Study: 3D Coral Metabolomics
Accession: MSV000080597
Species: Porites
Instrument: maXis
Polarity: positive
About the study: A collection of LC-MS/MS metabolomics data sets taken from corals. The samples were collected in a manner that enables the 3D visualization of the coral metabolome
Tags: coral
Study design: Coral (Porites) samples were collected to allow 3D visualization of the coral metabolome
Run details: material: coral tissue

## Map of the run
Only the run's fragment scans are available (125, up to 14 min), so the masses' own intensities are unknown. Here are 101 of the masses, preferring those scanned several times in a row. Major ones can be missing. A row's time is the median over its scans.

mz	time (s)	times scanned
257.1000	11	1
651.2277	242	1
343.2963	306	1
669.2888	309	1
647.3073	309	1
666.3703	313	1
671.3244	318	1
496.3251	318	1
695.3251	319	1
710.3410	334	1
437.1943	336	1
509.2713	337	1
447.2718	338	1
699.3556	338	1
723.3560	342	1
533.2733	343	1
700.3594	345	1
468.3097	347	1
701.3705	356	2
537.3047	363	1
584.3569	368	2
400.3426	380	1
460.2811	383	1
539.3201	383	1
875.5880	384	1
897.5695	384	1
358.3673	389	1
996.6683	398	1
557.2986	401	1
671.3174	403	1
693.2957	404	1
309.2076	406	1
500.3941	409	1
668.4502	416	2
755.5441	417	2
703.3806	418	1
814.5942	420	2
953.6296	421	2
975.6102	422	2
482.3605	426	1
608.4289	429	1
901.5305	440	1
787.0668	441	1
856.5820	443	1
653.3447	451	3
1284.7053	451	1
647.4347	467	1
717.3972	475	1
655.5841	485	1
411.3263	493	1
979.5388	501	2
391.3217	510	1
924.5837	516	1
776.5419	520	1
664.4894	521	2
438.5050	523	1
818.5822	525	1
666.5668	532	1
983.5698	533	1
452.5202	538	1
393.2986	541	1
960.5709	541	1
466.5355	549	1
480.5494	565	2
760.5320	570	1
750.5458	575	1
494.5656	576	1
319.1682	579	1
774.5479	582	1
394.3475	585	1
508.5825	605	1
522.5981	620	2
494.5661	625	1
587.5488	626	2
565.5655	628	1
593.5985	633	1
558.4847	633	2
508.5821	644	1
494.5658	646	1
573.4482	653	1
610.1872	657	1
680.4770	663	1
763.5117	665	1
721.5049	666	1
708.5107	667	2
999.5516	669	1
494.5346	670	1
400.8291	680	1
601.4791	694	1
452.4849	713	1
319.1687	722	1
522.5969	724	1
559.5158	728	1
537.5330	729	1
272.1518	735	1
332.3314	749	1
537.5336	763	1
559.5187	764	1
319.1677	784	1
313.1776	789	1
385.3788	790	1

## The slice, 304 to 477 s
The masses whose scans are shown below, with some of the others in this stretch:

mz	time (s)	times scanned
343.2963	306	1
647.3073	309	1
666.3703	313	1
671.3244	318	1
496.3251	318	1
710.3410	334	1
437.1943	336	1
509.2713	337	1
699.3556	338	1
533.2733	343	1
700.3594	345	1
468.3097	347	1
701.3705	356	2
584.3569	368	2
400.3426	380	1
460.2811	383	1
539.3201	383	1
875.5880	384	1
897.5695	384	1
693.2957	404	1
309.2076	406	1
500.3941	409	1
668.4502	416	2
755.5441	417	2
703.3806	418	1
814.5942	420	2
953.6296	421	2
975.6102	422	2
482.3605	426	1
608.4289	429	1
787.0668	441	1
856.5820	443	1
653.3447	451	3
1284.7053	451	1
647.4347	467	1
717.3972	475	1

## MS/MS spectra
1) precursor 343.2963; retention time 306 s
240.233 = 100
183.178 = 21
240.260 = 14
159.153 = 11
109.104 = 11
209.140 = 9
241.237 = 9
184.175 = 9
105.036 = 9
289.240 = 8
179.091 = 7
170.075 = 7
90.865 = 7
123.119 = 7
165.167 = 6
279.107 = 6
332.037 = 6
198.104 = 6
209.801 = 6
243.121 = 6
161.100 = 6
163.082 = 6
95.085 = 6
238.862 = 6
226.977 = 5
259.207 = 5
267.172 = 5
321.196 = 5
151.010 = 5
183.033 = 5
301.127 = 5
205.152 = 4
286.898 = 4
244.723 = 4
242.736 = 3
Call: Fragments: 240.233 C15H30NO+, 95.085 C7H11+. Composition C19H39N2O3+; not identified further.

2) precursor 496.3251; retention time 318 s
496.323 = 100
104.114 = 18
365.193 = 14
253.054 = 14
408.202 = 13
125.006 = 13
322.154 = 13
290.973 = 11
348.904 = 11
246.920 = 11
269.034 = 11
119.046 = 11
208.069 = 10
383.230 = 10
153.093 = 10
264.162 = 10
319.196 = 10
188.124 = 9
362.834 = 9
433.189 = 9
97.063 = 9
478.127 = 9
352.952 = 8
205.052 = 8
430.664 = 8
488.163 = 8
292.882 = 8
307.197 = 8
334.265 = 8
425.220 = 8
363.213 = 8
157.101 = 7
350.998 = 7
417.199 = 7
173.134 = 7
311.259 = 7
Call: Tentative composition C25H47NNaO7+. Another ion of the same compound would help confirm this.

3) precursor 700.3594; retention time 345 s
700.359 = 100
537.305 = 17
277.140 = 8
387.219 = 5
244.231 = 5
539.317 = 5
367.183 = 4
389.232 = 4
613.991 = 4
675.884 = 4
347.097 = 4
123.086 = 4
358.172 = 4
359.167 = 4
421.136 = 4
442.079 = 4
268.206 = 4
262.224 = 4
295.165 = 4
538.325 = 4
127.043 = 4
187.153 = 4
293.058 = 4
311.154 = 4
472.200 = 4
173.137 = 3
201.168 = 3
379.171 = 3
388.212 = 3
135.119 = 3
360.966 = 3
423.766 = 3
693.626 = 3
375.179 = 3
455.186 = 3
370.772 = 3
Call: Level 4: C39H44F3N7O2 | [M+H]+.

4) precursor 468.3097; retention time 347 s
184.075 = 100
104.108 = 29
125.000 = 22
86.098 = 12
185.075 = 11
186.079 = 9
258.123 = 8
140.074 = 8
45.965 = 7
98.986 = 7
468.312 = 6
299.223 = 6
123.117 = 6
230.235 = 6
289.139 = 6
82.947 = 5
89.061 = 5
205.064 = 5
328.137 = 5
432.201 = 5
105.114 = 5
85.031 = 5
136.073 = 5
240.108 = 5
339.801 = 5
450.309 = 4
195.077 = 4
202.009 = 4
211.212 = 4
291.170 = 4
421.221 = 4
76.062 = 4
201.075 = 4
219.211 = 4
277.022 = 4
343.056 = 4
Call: Level 3: LPC 14:0 | C22H46NO7P | [M+H]+.

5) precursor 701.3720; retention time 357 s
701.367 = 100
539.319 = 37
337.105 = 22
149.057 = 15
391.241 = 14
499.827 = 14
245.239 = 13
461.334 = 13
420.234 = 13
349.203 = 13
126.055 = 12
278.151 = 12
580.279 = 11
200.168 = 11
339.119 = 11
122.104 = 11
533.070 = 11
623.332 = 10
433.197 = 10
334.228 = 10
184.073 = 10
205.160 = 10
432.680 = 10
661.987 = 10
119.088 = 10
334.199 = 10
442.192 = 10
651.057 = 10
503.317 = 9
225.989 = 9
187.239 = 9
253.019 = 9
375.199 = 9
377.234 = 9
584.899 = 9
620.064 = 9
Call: Formula only (level 4): C41H45FN8O2, [M+H]+.

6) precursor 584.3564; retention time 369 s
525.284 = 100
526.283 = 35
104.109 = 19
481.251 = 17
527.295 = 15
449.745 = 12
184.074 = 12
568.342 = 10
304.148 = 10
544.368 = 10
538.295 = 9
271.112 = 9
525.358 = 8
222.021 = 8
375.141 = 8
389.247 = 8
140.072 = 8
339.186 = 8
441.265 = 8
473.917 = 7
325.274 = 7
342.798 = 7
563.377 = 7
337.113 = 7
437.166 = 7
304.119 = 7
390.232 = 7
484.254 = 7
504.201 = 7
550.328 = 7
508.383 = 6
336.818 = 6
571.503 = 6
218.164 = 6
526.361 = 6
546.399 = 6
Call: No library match. Formula: undetermined. Mass differences fit C3H9N to 525.284. By mass alone: 140.072 C7H10NO2+.

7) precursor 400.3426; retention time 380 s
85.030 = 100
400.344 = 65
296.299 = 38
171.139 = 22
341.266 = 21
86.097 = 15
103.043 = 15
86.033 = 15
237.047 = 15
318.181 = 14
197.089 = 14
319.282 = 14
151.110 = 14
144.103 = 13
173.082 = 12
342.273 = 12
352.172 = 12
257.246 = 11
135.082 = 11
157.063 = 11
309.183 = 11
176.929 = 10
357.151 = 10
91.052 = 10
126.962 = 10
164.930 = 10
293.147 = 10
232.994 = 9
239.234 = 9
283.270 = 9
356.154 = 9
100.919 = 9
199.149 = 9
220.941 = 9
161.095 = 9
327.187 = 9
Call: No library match. Formula: undetermined. By mass alone: 171.139 C10H19O2+, 144.103 C7H14NO2+, 86.097 C5H12N+. Possible markers: 86.097 (leucine or isoleucine immonium).

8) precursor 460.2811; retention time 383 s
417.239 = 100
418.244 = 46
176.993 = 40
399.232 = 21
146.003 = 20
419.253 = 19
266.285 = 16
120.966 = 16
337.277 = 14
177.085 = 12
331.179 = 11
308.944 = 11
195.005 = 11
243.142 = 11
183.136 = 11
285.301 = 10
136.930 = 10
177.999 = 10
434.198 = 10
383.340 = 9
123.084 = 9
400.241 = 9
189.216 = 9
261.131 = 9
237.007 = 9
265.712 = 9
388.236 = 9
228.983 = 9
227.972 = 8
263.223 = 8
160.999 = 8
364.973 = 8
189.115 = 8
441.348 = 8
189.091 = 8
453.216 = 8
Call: Tentatively the lipid LPE O-16:1 (C21H44NO6P, [M+Na]+).

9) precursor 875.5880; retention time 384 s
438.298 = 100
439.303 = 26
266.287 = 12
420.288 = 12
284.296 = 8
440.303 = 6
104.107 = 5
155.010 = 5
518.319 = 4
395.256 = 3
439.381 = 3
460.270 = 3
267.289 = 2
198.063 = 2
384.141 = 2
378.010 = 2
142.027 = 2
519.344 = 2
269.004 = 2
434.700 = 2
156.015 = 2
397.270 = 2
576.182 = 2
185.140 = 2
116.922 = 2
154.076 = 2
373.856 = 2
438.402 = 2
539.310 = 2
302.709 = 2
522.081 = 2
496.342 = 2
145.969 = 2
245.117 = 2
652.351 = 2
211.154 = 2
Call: Appears at about the same time as scan 8, and together they fit one molecule, C21H44NO6P, as [M+Na]+ there and [2M+H]+ here. The ion is then C42H89N2O12P2+.

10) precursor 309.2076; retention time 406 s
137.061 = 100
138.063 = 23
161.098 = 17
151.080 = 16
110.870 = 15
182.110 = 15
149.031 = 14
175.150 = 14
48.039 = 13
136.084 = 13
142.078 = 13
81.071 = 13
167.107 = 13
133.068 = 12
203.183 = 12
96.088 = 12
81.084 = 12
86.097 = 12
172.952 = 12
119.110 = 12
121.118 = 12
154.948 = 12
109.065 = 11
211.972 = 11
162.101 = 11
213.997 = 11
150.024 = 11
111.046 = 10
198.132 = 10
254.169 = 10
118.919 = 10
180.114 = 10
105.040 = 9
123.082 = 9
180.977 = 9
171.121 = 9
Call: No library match. Formula: undetermined. By mass alone: 86.097 C5H12N+, 81.071 C6H9+.

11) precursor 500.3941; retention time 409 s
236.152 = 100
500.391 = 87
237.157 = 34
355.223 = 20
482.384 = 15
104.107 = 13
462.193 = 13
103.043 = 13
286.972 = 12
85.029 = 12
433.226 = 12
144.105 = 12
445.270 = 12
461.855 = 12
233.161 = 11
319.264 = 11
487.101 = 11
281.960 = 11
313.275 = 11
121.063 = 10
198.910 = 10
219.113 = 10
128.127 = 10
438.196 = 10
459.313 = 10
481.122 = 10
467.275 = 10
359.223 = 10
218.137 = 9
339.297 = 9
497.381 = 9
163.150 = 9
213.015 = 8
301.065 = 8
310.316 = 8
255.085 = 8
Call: Tentative composition C28H54NO6+. Much of the strong signal is not assigned to this ion.

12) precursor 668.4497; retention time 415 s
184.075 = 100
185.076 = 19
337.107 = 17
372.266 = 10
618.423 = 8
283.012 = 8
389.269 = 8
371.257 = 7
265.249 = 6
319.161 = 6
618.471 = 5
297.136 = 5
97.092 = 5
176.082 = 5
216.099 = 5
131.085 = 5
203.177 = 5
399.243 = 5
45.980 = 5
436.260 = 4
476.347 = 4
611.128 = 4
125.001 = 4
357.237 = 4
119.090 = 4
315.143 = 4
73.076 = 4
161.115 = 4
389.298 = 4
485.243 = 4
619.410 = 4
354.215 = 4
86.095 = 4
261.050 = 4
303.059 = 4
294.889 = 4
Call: Tentative composition C33H67NO10P+.

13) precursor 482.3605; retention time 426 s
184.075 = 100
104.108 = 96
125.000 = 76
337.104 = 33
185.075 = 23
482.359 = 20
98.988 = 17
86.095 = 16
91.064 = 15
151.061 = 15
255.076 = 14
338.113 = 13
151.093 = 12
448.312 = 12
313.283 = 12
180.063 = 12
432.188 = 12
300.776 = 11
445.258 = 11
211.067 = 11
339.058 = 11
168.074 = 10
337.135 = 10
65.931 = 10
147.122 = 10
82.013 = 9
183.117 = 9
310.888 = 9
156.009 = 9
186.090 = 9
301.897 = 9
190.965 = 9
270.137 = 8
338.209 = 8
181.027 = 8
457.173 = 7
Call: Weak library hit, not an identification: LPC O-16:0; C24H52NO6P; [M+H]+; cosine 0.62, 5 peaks. Formula: undetermined. By mass alone: 104.108 C5H14NO+, 86.095 C5H12N+. Possible markers: 104.108 (choline).

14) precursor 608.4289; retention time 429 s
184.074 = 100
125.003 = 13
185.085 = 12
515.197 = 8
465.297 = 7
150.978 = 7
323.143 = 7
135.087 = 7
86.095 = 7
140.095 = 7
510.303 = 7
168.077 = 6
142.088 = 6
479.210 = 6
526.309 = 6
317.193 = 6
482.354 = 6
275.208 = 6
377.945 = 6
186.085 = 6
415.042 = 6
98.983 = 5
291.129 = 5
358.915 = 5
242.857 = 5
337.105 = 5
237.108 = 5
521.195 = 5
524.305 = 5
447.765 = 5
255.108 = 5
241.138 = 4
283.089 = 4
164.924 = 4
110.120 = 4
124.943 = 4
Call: Probably PC 23:0, C31H62NO8P, as [M+H]+.

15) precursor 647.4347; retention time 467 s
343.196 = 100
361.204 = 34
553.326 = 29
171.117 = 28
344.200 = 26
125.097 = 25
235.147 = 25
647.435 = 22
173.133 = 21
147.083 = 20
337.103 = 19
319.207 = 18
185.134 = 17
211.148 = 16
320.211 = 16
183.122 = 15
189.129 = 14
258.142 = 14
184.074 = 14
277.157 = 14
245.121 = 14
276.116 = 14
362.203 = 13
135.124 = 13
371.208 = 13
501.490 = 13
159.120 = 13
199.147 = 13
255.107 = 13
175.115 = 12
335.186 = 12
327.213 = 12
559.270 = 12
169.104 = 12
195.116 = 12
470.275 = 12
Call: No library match. Formula: undetermined. By mass alone: 173.133 C13H17+, 171.117 C13H15+.

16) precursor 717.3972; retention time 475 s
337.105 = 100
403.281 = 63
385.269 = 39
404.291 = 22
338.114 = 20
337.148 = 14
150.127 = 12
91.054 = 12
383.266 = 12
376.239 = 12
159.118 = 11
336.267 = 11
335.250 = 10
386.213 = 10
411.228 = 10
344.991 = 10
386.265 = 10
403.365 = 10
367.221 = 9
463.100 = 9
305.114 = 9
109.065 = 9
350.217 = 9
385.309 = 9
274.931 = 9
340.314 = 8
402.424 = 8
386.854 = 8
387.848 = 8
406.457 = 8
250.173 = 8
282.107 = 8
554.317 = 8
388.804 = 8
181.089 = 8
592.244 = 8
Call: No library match. Formula: undetermined. By mass alone: 159.118 C12H15+, 91.054 C7H7+.

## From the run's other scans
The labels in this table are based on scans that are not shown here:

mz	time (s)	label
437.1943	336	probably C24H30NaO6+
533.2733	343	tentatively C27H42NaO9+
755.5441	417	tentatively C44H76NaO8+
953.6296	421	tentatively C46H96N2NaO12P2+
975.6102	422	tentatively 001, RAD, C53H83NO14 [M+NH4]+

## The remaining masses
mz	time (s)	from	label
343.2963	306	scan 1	C19H39N2O3+
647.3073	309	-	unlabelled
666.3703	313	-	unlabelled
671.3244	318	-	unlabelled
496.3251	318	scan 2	tentatively C25H47NNaO7+
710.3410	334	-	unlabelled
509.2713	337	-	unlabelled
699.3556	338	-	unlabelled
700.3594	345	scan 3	probably C39H44F3N7O2 [M+H]+
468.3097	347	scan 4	LPC 14:0, C22H46NO7P [M+H]+
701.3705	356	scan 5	probably C41H45FN8O2 [M+H]+
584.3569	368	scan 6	unlabelled
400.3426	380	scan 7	unlabelled
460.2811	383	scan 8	tentatively LPE O-16:1, C21H44NO6P [M+Na]+
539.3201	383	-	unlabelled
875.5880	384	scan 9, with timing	probably [2M+H]+ of the molecule that gives 460.2811 (tentatively LPE O-16:1)
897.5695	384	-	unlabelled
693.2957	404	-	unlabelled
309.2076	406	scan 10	unlabelled
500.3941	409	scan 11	tentatively C28H54NO6+ (the spectrum may be mixed)
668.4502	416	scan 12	tentatively C33H67NO10P+
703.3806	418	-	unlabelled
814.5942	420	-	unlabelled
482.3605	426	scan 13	unlabelled
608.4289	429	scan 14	likely PC 23:0, C31H62NO8P [M+H]+
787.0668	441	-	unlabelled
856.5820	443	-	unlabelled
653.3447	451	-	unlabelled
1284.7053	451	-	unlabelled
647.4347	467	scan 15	unlabelled
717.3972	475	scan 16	unlabelled

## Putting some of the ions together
- At 383 s, 2 masses probably come from one molecule, tentatively LPE O-16:1 (C21H44NO6P): 460.2811 [M+Na]+ and 875.5880 [2M+H]+.